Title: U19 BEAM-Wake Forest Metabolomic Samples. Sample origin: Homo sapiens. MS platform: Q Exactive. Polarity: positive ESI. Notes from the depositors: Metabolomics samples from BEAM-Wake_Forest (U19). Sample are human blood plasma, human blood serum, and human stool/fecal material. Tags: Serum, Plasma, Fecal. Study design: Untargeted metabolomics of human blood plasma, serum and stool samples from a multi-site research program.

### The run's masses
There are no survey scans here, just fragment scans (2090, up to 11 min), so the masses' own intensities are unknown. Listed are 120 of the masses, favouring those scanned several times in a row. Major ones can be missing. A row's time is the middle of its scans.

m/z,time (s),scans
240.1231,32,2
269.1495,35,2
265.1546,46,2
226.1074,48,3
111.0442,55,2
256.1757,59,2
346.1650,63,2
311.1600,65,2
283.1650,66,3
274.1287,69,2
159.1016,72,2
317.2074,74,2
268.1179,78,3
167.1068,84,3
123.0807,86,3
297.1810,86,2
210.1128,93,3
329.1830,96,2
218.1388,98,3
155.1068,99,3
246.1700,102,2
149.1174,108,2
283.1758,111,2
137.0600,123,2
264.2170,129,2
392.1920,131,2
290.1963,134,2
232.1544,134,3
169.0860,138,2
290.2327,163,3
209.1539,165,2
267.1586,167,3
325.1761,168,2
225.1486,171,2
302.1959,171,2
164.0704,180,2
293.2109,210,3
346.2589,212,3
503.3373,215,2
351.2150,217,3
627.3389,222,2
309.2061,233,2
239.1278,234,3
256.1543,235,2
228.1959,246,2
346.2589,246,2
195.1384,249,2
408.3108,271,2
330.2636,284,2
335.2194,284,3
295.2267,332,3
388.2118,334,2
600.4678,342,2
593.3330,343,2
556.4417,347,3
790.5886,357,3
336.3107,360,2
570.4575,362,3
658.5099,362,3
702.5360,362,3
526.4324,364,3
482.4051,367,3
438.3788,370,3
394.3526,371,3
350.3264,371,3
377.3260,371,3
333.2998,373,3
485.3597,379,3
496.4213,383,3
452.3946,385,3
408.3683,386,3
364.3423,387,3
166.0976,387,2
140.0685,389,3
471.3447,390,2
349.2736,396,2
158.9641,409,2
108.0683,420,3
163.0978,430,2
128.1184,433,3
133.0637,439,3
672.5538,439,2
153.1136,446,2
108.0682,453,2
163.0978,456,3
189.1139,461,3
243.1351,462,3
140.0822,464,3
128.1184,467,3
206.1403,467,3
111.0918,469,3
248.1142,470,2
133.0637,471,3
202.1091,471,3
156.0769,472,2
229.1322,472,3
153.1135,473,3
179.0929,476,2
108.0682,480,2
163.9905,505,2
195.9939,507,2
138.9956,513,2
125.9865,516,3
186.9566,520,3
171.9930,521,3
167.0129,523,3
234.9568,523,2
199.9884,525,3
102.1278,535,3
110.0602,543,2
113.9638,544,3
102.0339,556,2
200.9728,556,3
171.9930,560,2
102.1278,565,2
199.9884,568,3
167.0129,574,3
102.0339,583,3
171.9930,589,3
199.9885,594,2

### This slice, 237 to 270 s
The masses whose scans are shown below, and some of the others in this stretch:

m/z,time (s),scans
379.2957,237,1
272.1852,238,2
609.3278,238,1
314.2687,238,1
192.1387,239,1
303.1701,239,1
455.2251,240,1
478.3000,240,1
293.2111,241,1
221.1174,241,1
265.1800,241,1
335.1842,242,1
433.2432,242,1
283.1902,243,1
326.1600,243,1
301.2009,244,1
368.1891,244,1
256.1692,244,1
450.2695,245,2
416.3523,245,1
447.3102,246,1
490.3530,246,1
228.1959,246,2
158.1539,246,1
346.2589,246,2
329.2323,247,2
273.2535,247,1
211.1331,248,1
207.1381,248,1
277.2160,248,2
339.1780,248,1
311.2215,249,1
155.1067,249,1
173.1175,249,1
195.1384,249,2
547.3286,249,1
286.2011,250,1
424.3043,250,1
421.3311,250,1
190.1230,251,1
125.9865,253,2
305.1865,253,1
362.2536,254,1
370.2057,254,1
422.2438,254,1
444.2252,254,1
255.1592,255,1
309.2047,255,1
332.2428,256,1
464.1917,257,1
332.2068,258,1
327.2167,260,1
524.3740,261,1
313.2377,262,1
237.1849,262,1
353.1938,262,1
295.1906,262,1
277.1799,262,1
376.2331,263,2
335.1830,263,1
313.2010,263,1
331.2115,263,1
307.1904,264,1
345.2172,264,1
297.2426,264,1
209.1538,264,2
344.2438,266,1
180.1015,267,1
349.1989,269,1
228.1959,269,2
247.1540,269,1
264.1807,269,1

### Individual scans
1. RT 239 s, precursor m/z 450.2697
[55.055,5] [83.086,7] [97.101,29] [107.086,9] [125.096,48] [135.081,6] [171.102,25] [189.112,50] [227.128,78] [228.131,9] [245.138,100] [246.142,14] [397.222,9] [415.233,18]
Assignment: Ion formula probably C21H40NO9+.
Peaks:
415.233 C21H35O8+ loss of H2O + NH3
397.222 C21H33O7+ loss of 2 H2O + NH3
245.138 C12H21O5+
227.128 C12H19O4+
189.112 C9H17O4+
171.102 C9H15O3+
135.081 C9H11O+
125.096 C8H13O+
107.086 C8H11+
97.101 C7H13+
83.086 C6H11+
55.055 C4H7+

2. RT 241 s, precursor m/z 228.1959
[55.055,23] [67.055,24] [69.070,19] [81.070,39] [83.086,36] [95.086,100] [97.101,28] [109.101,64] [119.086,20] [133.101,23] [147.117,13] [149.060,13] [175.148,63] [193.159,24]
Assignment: The ion is C13H26NO2+. Estimated probability 1.00. Class: Fatty Acyls.
Peaks:
193.159 C13H21O+ loss of H2O + NH3
175.148 C13H19+ loss of 2 H2O + NH3
147.117 C11H15+
133.101 C10H13+
119.086 C9H11+
109.101 C8H13+ loss of C5H13NO2
97.101 C7H13+ loss of C6H13NO2
95.086 C7H11+ loss of C6H15NO2
83.086 C6H11+ loss of C7H15NO2
81.070 C6H9+ loss of C7H17NO2
69.070 C5H9+ loss of C8H17NO2
67.055 C5H7+ loss of C8H19NO2
55.055 C4H7+ loss of C9H19NO2

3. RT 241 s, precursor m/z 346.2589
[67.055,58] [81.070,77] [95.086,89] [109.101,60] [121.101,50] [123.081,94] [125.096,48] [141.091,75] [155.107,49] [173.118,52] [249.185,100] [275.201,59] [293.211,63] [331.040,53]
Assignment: Likely formula C18H32O5 ([M+NH4]+, ion C18H36NO5+). Estimated probability 0.98.
Peaks:
293.211 C18H29O3+ loss of 2 H2O + NH3
275.201 C18H27O2+
249.185 C16H25O2+
173.118 C9H17O3+ loss of C9H19NO2
155.107 C9H15O2+ loss of C9H21NO3
141.091 C8H13O2+
125.096 C8H13O+
123.081 C8H11O+
121.101 C9H13+
109.101 C8H13+
95.086 C7H11+
81.070 C6H9+
67.055 C5H7+

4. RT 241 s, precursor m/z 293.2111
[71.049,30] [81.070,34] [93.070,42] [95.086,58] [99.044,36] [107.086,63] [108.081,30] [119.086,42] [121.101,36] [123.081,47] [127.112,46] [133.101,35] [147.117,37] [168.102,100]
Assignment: The ion is C18H29O3+. Estimated probability 1.00.
Peaks:
147.117 C11H15+ loss of C7H14O3
133.101 C10H13+ loss of C8H16O3
127.112 C8H15O+ loss of C10H14O2
123.081 C8H11O+ loss of C10H18O2
121.101 C9H13+ loss of C9H16O3
119.086 C9H11+ loss of C9H18O3
107.086 C8H11+ loss of C10H18O3
99.044 C5H7O2+ loss of C13H22O
95.086 C7H11+ loss of C11H18O3
93.070 C7H9+
81.070 C6H9+
71.049 C4H7O+

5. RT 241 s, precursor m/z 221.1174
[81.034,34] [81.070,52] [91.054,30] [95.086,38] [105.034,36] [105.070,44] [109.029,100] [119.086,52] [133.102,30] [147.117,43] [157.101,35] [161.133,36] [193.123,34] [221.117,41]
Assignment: The ion is C13H17O3+. Estimated probability 1.00.
Peaks:
221.117 precursor
193.123 C12H17O2+ loss of CO
157.101 C12H13+ loss of CH2O2 + H2O
147.117 C11H15+ loss of C2H2O3
133.102 C10H13+ loss of C3H4O3
119.086 C9H11+ loss of C4H6O3
109.029 C6H5O2+ loss of C7H12O
105.070 C8H9+ loss of C5H8O3
105.034 C7H5O+ loss of C6H12O2
95.086 C7H11+ loss of C6H6O3
91.054 C7H7+ loss of C6H10O3
81.070 C6H9+ loss of C7H8O3
81.034 C5H5O+ loss of C8H12O2
Structure candidates for C13H18O4 [M+H-H2O]+, most likely first:
8-(5-formylfuran-2-yl)octanoic acid, O=Cc1ccc(CCCCCCCC(=O)O)o1 (0.37)
something else (0.63)

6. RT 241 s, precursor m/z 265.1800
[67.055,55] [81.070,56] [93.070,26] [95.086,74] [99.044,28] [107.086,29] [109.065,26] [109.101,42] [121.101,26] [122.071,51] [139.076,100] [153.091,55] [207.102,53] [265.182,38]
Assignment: The ion is C16H25O3+. May be an in-source fragment. Estimated probability 1.00.
Peaks:
265.182 precursor
207.102 C12H15O3+ loss of C4H10
153.091 C9H13O2+ loss of C7H12O
139.076 C8H11O2+ loss of C8H14O
121.101 C9H13+ loss of C7H12O3
109.101 C8H13+ loss of C8H12O3
109.065 C7H9O+ loss of C9H16O2
107.086 C8H11+ loss of C8H14O3
99.044 C5H7O2+ loss of C11H18O
95.086 C7H11+ loss of C9H14O3
93.070 C7H9+ loss of C9H16O3
81.070 C6H9+ loss of C10H16O3
67.055 C5H7+ loss of C11H18O3

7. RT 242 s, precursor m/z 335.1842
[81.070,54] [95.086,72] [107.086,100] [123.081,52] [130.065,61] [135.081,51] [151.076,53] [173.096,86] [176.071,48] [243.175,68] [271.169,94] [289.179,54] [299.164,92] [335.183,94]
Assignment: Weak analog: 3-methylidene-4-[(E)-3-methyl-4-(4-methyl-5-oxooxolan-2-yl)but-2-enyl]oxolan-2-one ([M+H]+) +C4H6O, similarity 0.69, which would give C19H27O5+. Mass differences fit 2 H2O to 299.164, CH2O2 to 289.179, CH2O2 + H2O to 271.169. Small ions: 151.076 C9H11O2+, 135.081 C9H11O+, 130.065 C9H8N+, 123.081 C8H11O+, 107.086 C8H11+, 95.086 C7H11+, 81.070 C6H9+. Often a marker: 130.065 (indole methylene); isomers are possible.

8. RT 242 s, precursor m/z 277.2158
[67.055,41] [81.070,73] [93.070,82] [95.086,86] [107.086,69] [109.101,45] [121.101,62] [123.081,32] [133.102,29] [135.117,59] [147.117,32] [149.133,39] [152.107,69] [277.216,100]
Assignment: The ion is C18H29O2+. Estimated probability 1.00.
Peaks:
277.216 precursor
149.133 C11H17+ loss of C7H12O2
147.117 C11H15+ loss of C7H14O2
135.117 C10H15+ loss of C8H14O2
133.102 C10H13+ loss of C8H16O2
123.081 C8H11O+ loss of C10H18O
121.101 C9H13+ loss of C9H16O2
109.101 C8H13+ loss of C10H16O2
107.086 C8H11+ loss of C10H18O2
95.086 C7H11+ loss of C11H18O2
93.070 C7H9+ loss of C11H20O2
81.070 C6H9+ loss of C12H20O2
67.055 C5H7+

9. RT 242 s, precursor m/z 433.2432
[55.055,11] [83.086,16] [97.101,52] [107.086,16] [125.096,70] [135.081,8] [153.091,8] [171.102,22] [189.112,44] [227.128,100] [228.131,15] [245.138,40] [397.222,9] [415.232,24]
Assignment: Ion formula probably C21H37O9+.
Peaks:
415.232 C21H35O8+ loss of H2O
397.222 C21H33O7+ loss of 2 H2O
245.138 C12H21O5+ loss of C9H16O4
227.128 C12H19O4+
189.112 C9H17O4+
171.102 C9H15O3+
153.091 C9H13O2+
135.081 C9H11O+
125.096 C8H13O+
107.086 C8H11+
97.101 C7H13+
83.086 C6H11+
55.055 C4H7+

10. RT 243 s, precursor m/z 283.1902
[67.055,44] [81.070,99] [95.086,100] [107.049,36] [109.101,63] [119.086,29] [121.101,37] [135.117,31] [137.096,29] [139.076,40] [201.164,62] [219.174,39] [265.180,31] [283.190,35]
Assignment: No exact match. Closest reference: Nephrosteranic acid, CCCCCCCCCCCC1OC(=O)C(C)C1C(=O)O ([M+H]+ 299.2217), shifted by -16.0313 (-CH4). So [M+H]+ of C16H26O4. The link is tentative.
Peaks:
283.190 precursor
265.180 C16H25O3+ loss of H2O
219.174 C15H23O+ loss of CH2O2 + H2O
201.164 C15H21+
137.096 C9H13O+ loss of C7H14O3
135.117 C10H15+ loss of C6H12O4
121.101 C9H13+ loss of C7H14O4
119.086 C9H11+ loss of C7H16O4
109.101 C8H13+ loss of C8H14O4
107.049 C7H7O+ loss of C9H20O3
95.086 C7H11+ loss of C9H16O4
81.070 C6H9+
67.055 C5H7+

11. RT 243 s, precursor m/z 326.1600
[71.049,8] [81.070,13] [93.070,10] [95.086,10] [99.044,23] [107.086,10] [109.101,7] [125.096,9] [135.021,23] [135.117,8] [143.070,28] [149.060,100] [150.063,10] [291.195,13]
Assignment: Likely formula C16H20O6 ([M+NH4]+, ion C16H24NO6+). Estimated probability 0.98. Class: Benzene and substituted derivatives.
Peaks:
149.060 C9H9O2+ loss of C7H15NO4
143.070 C7H11O3+ loss of C9H13NO3
135.117 C10H15+ loss of C6H9NO6
125.096 C8H13O+
109.101 C8H13+
107.086 C8H11+
99.044 C5H7O2+
95.086 C7H11+
93.070 C7H9+
81.070 C6H9+
71.049 C4H7O+
Structure candidates for C16H20O6 [M+NH4]+, most likely first:
CC(=O)CCC(=O)OCCOCCOC(=O)c1ccccc1 (in silico) (0.14)
something else (0.86)

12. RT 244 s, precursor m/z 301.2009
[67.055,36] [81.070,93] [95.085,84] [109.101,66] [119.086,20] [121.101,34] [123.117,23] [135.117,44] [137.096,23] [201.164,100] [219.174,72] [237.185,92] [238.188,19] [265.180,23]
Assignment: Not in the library, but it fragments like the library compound (O=C(O)CCCCCCCCCCC(=O)CCCCC(=O)O) offset by -14.0157 = -CH2. Likely C16H28O5, observed as [M+H]+. Most simply one CH2 fewer (demethylated form or lower homolog), position undetermined. The formula is firmer than the structure.
Peaks:
265.180 C16H25O3+ loss of 2 H2O
237.185 C15H25O2+ loss of CH2O2 + H2O
219.174 C15H23O+
201.164 C15H21+
137.096 C9H13O+ loss of C7H16O4
135.117 C10H15+ loss of C6H14O5
123.117 C9H15+ loss of C7H14O5
121.101 C9H13+ loss of C7H16O5
119.086 C9H11+
109.101 C8H13+ loss of C8H16O5
95.085 C7H11+
81.070 C6H9+
67.055 C5H7+

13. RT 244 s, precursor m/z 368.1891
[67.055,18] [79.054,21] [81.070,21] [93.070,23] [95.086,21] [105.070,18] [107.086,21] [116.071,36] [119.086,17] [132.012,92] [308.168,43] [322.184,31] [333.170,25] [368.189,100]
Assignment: Likely formula C19H29NO4S ([M+H]+, ion C19H30NO4S+). Estimated probability 0.89.
Peaks:
368.189 precursor
322.184 C18H28NO2S+ loss of CH2O2
308.168 C17H26NO2S+ loss of C2H4O2
132.012 C4H6NO2S+
119.086 C9H11+
116.071 C5H10NO2+
107.086 C8H11+
105.070 C8H9+
95.086 C7H11+
93.070 C7H9+
81.070 C6H9+
79.054 C6H7+
67.055 C5H7+

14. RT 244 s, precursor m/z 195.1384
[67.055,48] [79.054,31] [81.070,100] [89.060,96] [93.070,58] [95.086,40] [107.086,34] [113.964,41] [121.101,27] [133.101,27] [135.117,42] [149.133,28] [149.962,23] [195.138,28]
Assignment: The ion is C12H19O2+. Estimated probability 1.00.
Peaks:
195.138 precursor
149.133 C11H17+ loss of CH2O2
135.117 C10H15+ loss of C2H4O2
133.101 C10H13+ loss of C2H6O2
121.101 C9H13+ loss of C3H6O2
107.086 C8H11+ loss of C4H8O2
95.086 C7H11+ loss of C5H8O2
93.070 C7H9+ loss of C5H10O2
81.070 C6H9+ loss of C6H10O2
79.054 C6H7+ loss of C6H12O2
67.055 C5H7+ loss of C7H12O2

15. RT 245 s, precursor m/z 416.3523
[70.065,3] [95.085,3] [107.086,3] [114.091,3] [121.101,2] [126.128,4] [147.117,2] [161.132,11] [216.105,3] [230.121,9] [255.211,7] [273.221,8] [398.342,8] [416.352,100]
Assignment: Tentatively Tomatidine, CC1CCC2(NC1)OC1CC3C4CCC5CC(O)CCC5(C)C4CCC3(C)C1C2C (C27H45NO2, [M+H]+). Estimated probability 0.67. Class: Steroids and steroid derivatives.
Peaks:
416.352 precursor
398.342 C27H44NO+ loss of H2O
273.221 C19H29O+ loss of C8H17NO
255.211 C19H27+ loss of C8H19NO2
161.132 C12H17+
147.117 C11H15+
126.128 C8H16N+
121.101 C9H13+
114.091 C6H12NO+
107.086 C8H11+
95.085 C7H11+
70.065 C4H8N+
Structure candidates for C27H45NO2 [M+H]+, most likely first:
Tomatidine, CC1CCC2(NC1)OC1CC3C4CCC5CC(O)CCC5(C)C4CCC3(C)C1C2C (0.67)
CC1=C(CCC(C)CN)OC2CC3C4CCC5CC(O)CCC5(C)C4CCC3(C)C12 (0.04)
COC1CCC2C(CCC3C2CCC2(C)C3CC3OC4(CCC(C)CN4)C(C)C32)C1 (0.03)
something else (0.26)

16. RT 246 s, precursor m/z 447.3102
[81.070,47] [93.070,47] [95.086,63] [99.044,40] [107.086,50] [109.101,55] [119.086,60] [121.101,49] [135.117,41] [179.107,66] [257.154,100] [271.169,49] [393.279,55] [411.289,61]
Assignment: The ion is C27H43O5+. Estimated probability 0.99.
Peaks:
411.289 C27H39O3+ loss of 2 H2O
393.279 C27H37O2+ loss of 3 H2O
271.169 C18H23O2+ loss of C9H20O3
257.154 C17H21O2+ loss of C10H22O3
179.107 C11H15O2+
135.117 C10H15+
121.101 C9H13+
119.086 C9H11+
109.101 C8H13+
107.086 C8H11+
99.044 C5H7O2+
95.086 C7H11+
93.070 C7H9+
81.070 C6H9+

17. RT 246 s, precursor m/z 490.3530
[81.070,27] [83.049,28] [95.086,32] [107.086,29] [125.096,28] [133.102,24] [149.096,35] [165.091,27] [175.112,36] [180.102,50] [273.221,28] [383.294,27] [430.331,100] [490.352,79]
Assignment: Ion formula probably C29H48NO5+. Estimated probability 0.65.
Peaks:
490.352 precursor
430.331 C27H44NO3+ loss of C2H4O2
383.294 C26H39O2+ loss of C3H9NO3
273.221 C19H29O+
180.102 C10H14NO2+
175.112 C12H15O+
165.091 C10H13O2+
149.096 C10H13O+
133.102 C10H13+
125.096 C8H13O+
107.086 C8H11+
95.086 C7H11+
83.049 C5H7O+
81.070 C6H9+

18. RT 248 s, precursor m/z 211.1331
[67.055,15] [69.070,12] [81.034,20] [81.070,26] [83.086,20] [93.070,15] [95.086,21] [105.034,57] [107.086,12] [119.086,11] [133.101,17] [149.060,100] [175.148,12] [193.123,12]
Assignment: The ion is C12H19O3+. Estimated probability 1.00.
Peaks:
193.123 C12H17O2+ loss of H2O
149.060 C9H9O2+
133.101 C10H13+ loss of C2H6O3
119.086 C9H11+ loss of C3H8O3
107.086 C8H11+ loss of C4H8O3
105.034 C7H5O+
95.086 C7H11+ loss of C5H8O3
93.070 C7H9+ loss of C5H10O3
83.086 C6H11+ loss of C6H8O3
81.070 C6H9+ loss of C6H10O3
81.034 C5H5O+ loss of C7H14O2
69.070 C5H9+ loss of C7H10O3
67.055 C5H7+ loss of C7H12O3

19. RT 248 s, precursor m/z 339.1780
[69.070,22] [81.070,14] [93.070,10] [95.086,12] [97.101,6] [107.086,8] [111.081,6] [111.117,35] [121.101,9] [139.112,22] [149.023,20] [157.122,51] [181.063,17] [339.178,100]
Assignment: Ion formula probably C16H28NaO6+. Another ion of the same compound would help confirm this. Estimated probability 0.79.
Peaks:
339.178 precursor
157.122 C9H17O2+ loss of C7H11NaO4
149.023 C8H5O3+
139.112 C9H15O+
121.101 C9H13+
111.117 C8H15+
111.081 C7H11O+
107.086 C8H11+
97.101 C7H13+
95.086 C7H11+
93.070 C7H9+
81.070 C6H9+
69.070 C5H9+

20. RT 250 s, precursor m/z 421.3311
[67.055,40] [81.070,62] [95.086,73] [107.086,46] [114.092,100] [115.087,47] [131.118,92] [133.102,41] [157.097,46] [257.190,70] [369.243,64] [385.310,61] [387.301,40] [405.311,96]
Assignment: Ion formula probably C26H45O4+. A better scan would help confirm this. Estimated probability 0.84.
Peaks:
385.310 C26H41O2+ loss of 2 H2O
133.102 C10H13+
107.086 C8H11+
95.086 C7H11+
81.070 C6H9+
67.055 C5H7+

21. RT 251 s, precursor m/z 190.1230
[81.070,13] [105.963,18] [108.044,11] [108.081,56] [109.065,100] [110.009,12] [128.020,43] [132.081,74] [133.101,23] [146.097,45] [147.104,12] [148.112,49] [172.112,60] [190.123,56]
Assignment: Likely formula C12H15NO ([M+H]+, ion C12H16NO+). Estimated probability 0.87.
Peaks:
190.123 precursor
172.112 C12H14N+ loss of H2O
148.112 C10H14N+ loss of C2H2O
147.104 C10H13N+•
146.097 C10H12N+ loss of C2H4O
133.101 C10H13+ loss of C2H3NO
132.081 C9H10N+ loss of C3H6O
109.065 C7H9O+ loss of C5H7N
108.081 C7H10N+ loss of C5H6O
108.044 C6H6NO+ loss of C6H10
81.070 C6H9+ loss of C6H7NO

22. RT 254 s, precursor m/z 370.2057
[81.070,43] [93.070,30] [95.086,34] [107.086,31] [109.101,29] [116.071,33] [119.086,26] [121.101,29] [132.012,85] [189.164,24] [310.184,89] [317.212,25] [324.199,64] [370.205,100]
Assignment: Likely formula C19H31NO4S ([M+H]+, ion C19H32NO4S+). Estimated probability 0.82. Class: Carboxylic acids and derivatives.
Peaks:
370.205 precursor
324.199 C18H30NO2S+ loss of CH2O2
310.184 C17H28NO2S+ loss of C2H4O2
189.164 C14H21+ loss of C5H11NO4S
132.012 C4H6NO2S+
121.101 C9H13+
119.086 C9H11+
116.071 C5H10NO2+
109.101 C8H13+
107.086 C8H11+
95.086 C7H11+
93.070 C7H9+
81.070 C6H9+

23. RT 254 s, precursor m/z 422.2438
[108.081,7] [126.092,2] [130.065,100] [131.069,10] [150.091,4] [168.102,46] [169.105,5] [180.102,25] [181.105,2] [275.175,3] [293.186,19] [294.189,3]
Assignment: Likely formula C25H31N3O3 ([M+H]+, ion C25H32N3O3+). Estimated probability 0.90.
Peaks:
293.186 C16H25N2O3+ loss of C9H7N
180.102 C10H14NO2+
168.102 C9H14NO2+
150.091 C9H12NO+
130.065 C9H8N+
108.081 C7H10N+

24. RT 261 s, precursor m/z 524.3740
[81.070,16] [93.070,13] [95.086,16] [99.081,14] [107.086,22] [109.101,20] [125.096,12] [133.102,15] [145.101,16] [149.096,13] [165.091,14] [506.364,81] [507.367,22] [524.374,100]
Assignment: Ion formula probably C33H50NO4+. Estimated probability 0.79.
Peaks:
524.374 precursor
506.364 C33H48NO3+ loss of H2O
165.091 C10H13O2+
149.096 C10H13O+
145.101 C11H13+
133.102 C10H13+
125.096 C8H13O+
109.101 C8H13+
107.086 C8H11+
99.081 C6H11O+
95.086 C7H11+
93.070 C7H9+
81.070 C6H9+

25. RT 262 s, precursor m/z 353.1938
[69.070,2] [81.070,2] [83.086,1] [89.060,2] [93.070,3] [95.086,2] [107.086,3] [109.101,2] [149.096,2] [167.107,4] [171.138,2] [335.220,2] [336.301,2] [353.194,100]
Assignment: The ion is C17H30NaO6+. Another ion of the same compound would help confirm this. Estimated probability 0.94.
Peaks:
353.194 precursor
171.138 C10H19O2+ loss of C7H11NaO4
167.107 C10H15O2+ loss of C7H15NaO4
149.096 C10H13O+
109.101 C8H13+
107.086 C8H11+
95.086 C7H11+
93.070 C7H9+
89.060 C4H9O2+
83.086 C6H11+
81.070 C6H9+
69.070 C5H9+

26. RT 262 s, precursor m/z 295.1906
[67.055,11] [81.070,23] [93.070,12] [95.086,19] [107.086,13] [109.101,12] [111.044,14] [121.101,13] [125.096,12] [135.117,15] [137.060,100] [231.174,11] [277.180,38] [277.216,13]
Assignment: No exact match. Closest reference: FA 18:2;O3 ([M+H-2H2O]+ 293.2111), shifted by +1.9793 (+O -CH2). Ion formula C17H27O4+. The scaffold is a hypothesis.
Peaks:
277.180 C17H25O3+ loss of H2O
231.174 C16H23O+ loss of CH2O2 + H2O
137.060 C8H9O2+ loss of C9H18O2
135.117 C10H15+ loss of C7H12O4
125.096 C8H13O+ loss of C9H14O3
121.101 C9H13+ loss of C8H14O4
111.044 C6H7O2+ loss of C11H20O2
109.101 C8H13+ loss of C9H14O4
107.086 C8H11+ loss of C9H16O4
95.086 C7H11+
93.070 C7H9+
81.070 C6H9+
67.055 C5H7+

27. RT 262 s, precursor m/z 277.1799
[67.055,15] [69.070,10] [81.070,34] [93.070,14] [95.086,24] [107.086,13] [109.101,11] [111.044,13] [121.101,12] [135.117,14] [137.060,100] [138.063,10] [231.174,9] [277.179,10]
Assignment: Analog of 4,4a-Dimethyl-6-prop-1-en-2-yl-1,3,4,5,6,7-hexahydronaphthalen-2-one (C=C(C)C1CC=C2CC(=O)CC(C)C2(C)C1); mass difference +58.0055, +C2H2O2. So [M+H]+ of C17H24O3. The link is tentative.
Peaks:
277.179 precursor
137.060 C8H9O2+ loss of C9H16O
135.117 C10H15+ loss of C7H10O3
121.101 C9H13+ loss of C8H12O3
111.044 C6H7O2+ loss of C11H18O
109.101 C8H13+ loss of C9H12O3
107.086 C8H11+ loss of C9H14O3
95.086 C7H11+ loss of C10H14O3
93.070 C7H9+ loss of C10H16O3
81.070 C6H9+ loss of C11H16O3
69.070 C5H9+
67.055 C5H7+

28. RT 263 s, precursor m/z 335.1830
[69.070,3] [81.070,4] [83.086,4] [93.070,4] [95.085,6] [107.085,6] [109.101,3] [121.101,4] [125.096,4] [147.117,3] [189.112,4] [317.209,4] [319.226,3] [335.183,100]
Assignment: Ion formula probably C17H28NaO5+. A better scan would help confirm this. Estimated probability 0.83.
Peaks:
335.183 precursor
189.112 C9H17O4+ loss of C8H11NaO
147.117 C11H15+ loss of C6H13NaO5
125.096 C8H13O+
121.101 C9H13+
109.101 C8H13+
107.085 C8H11+
95.085 C7H11+
93.070 C7H9+
83.086 C6H11+
81.070 C6H9+
69.070 C5H9+

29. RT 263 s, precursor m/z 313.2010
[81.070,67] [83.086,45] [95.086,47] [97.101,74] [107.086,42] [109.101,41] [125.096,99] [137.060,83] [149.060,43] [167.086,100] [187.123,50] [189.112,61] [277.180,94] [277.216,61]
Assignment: Ion formula probably C17H29O5+. Estimated probability 0.77.
Peaks:
277.180 C17H25O3+ loss of 2 H2O
189.112 C9H17O4+ loss of C8H12O
167.086 C13H11+
149.060 C9H9O2+
137.060 C8H9O2+ loss of C9H20O3
125.096 C8H13O+ loss of C9H16O4
109.101 C8H13+
107.086 C8H11+
97.101 C7H13+
95.086 C7H11+
83.086 C6H11+
81.070 C6H9+

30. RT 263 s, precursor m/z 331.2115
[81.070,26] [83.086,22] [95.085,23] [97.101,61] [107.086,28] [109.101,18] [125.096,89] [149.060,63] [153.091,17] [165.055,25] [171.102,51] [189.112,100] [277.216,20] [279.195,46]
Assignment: Likely formula C17H30O6 ([M+H]+, ion C17H31O6+). Estimated probability 0.72.
Peaks:
189.112 C9H17O4+ loss of C8H14O2
171.102 C9H15O3+ loss of C8H16O3
165.055 C9H9O3+
153.091 C9H13O2+ loss of C8H18O4
149.060 C9H9O2+
125.096 C8H13O+
109.101 C8H13+
107.086 C8H11+
97.101 C7H13+
95.085 C7H11+
83.086 C6H11+
81.070 C6H9+

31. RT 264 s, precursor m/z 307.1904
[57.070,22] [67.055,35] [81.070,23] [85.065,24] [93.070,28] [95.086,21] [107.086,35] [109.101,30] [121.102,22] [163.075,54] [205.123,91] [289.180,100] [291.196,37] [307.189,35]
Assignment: The ion is C18H27O4+. Estimated probability 1.00.
Peaks:
307.189 precursor
289.180 C18H25O3+ loss of H2O
205.123 C13H17O2+ loss of C5H10O2
163.075 C10H11O2+ loss of C8H16O2
121.102 C9H13+ loss of C9H14O4
109.101 C8H13+ loss of C10H14O4
107.086 C8H11+
95.086 C7H11+
93.070 C7H9+
85.065 C5H9O+
81.070 C6H9+
67.055 C5H7+
57.070 C4H9+

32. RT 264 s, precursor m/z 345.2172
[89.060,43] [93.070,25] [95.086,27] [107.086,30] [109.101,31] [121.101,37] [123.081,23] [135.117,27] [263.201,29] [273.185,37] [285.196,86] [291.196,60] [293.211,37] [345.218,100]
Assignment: Likely formula C20H28N2O3 ([M+H]+, ion C20H29N2O3+). A better scan would help confirm this. Estimated probability 0.80.
Peaks:
345.218 precursor
291.196 C18H27O3+ loss of C2H2N2
285.196 C18H25N2O+ loss of C2H4O2
273.185 C18H25O2+ loss of C2H4N2O
263.201 C17H27O2+ loss of C3H2N2O
135.117 C10H15+
123.081 C8H11O+
121.101 C9H13+
109.101 C8H13+
107.086 C8H11+
95.086 C7H11+
93.070 C7H9+

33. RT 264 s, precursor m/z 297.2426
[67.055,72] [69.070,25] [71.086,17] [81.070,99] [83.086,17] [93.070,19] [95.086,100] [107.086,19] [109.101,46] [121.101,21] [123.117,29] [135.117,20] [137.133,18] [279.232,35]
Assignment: Tentatively the lipid FA 18:1;O2 (C18H34O4, [M+H-H2O]+). Estimated probability 0.55.
Peaks:
279.232 C18H31O2+ loss of H2O
137.133 C10H17+ loss of C8H16O3
135.117 C10H15+ loss of C8H18O3
123.117 C9H15+ loss of C9H18O3
121.101 C9H13+ loss of C9H20O3
109.101 C8H13+ loss of C10H20O3
107.086 C8H11+ loss of C10H22O3
95.086 C7H11+
93.070 C7H9+
83.086 C6H11+
81.070 C6H9+
71.086 C5H11+
69.070 C5H9+
67.055 C5H7+

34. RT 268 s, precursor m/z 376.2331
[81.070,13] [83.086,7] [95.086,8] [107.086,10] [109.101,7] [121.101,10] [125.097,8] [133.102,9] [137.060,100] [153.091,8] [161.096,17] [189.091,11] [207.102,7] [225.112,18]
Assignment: Ion formula probably C18H34NO7+. A better scan would help confirm this. Estimated probability 0.78.
Peaks:
189.091 C12H13O2+
161.096 C11H13O+
153.091 C9H13O2+
137.060 C8H9O2+
133.102 C10H13+
125.097 C8H13O+
121.101 C9H13+
109.101 C8H13+
107.086 C8H11+
95.086 C7H11+
83.086 C6H11+
81.070 C6H9+

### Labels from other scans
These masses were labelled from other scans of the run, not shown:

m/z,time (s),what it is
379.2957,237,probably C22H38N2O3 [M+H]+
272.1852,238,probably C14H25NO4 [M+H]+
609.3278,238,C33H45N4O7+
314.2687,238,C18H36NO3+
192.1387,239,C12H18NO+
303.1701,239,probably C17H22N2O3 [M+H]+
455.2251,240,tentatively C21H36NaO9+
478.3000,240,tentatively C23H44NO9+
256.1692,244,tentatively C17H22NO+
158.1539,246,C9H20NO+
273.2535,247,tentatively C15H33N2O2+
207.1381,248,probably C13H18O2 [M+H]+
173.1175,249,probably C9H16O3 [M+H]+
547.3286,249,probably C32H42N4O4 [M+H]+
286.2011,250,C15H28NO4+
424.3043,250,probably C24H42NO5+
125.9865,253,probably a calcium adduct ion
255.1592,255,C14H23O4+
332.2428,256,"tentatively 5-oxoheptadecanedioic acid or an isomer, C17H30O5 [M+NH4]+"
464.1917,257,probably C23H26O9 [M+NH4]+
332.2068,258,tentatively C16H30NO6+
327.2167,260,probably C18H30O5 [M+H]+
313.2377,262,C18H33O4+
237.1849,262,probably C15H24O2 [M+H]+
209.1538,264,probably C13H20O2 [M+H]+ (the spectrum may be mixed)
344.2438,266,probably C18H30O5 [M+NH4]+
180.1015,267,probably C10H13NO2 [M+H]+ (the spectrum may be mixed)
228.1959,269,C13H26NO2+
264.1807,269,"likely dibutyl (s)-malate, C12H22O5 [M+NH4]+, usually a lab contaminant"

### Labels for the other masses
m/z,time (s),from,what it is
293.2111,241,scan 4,C18H29O3+
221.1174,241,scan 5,C13H17O3+
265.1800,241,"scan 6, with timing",probably [M+H-2H2O]+ of the molecule that gives 301.2009 (C16H28O5)
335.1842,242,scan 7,unlabelled
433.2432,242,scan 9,tentatively C21H37O9+
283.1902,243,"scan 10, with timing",probably [M+H-H2O]+ of the molecule that gives 301.2009 (C16H28O5)
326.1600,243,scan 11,probably C16H20O6 [M+NH4]+
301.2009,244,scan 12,probably C16H28O5 [M+H]+
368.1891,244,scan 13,probably C19H29NO4S [M+H]+
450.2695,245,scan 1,tentatively C21H40NO9+
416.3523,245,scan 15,"tentatively Tomatidine, C27H45NO2 [M+H]+"
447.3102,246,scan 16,C27H43O5+
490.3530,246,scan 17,tentatively C29H48NO5+
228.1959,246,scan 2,C13H26NO2+
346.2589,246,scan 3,probably C18H32O5 [M+NH4]+
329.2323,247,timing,probably [M+H]+ of the molecule that gives 346.2589 (C18H32O5)
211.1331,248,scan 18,C12H19O3+
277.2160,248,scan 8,C18H29O2+
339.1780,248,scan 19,tentatively C16H28NaO6+
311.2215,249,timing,probably [M+H-H2O]+ of the molecule that gives 346.2589 (C18H32O5)
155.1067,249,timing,probably [M+H-H2O]+ of the molecule that gives 173.1175 (C9H16O3)
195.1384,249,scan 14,C12H19O2+
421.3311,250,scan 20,tentatively C26H45O4+
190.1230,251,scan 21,probably C12H15NO [M+H]+
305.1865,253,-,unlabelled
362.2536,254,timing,probably [2M+NH4]+ of the molecule that gives 173.1175 (C9H16O3)
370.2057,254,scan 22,probably C19H31NO4S [M+H]+
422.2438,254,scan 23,probably C25H31N3O3 [M+H]+
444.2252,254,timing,probably [M+Na]+ of the molecule that gives 422.2438 (C25H31N3O3)
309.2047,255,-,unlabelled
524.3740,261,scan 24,tentatively C33H50NO4+
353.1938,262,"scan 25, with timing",probably [M+Na]+ of the molecule that gives 331.2115 (C17H30O6)
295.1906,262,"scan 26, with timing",probably [M+H-2H2O]+ of the molecule that gives 331.2115 (C17H30O6)
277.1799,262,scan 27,probably C17H24O3 [M+H]+
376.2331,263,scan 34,tentatively C18H34NO7+
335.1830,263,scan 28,tentatively C17H28NaO5+
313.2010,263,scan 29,tentatively C17H29O5+
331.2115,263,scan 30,probably C17H30O6 [M+H]+
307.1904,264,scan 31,C18H27O4+
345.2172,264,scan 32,probably C20H28N2O3 [M+H]+
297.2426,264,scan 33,"tentatively FA 18:1;O2, C18H34O4 [M+H-H2O]+"
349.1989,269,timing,probably [M+Na]+ of the molecule that gives 344.2438 (C18H30O5)
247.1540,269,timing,"probably [M+H]+ of the molecule that gives 264.1807 (likely dibutyl (s)-malate), usually a lab contaminant"

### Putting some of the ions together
- At 244 s, 3 masses probably come from one molecule, C16H28O5: 301.2009 [M+H]+, 283.1902 [M+H-H2O]+ and 265.1800 [M+H-2H2O]+.
- At 246 s, 3 masses probably come from one molecule, C18H32O5: 346.2589 [M+NH4]+, 329.2323 [M+H]+ and 311.2215 [M+H-H2O]+.
- At 249 s, 3 masses probably come from one molecule, C9H16O3: 173.1175 [M+H]+, 155.1067 [M+H-H2O]+ and 362.2536 [2M+NH4]+.
- At 254 s, 2 masses probably come from one molecule, C25H31N3O3: 422.2438 [M+H]+ and 444.2252 [M+Na]+.
- At 263 s, 3 masses probably come from one molecule, C17H30O6: 331.2115 [M+H]+, 353.1938 [M+Na]+ and 295.1906 [M+H-2H2O]+.
- At 266 s, 2 masses probably come from one molecule, C18H30O5: 344.2438 [M+NH4]+ and 349.1989 [M+Na]+.
- At 269 s, 2 masses probably come from one molecule, likely dibutyl (s)-malate (C12H22O5), usually a lab contaminant: 264.1807 [M+NH4]+ and 247.1540 [M+H]+.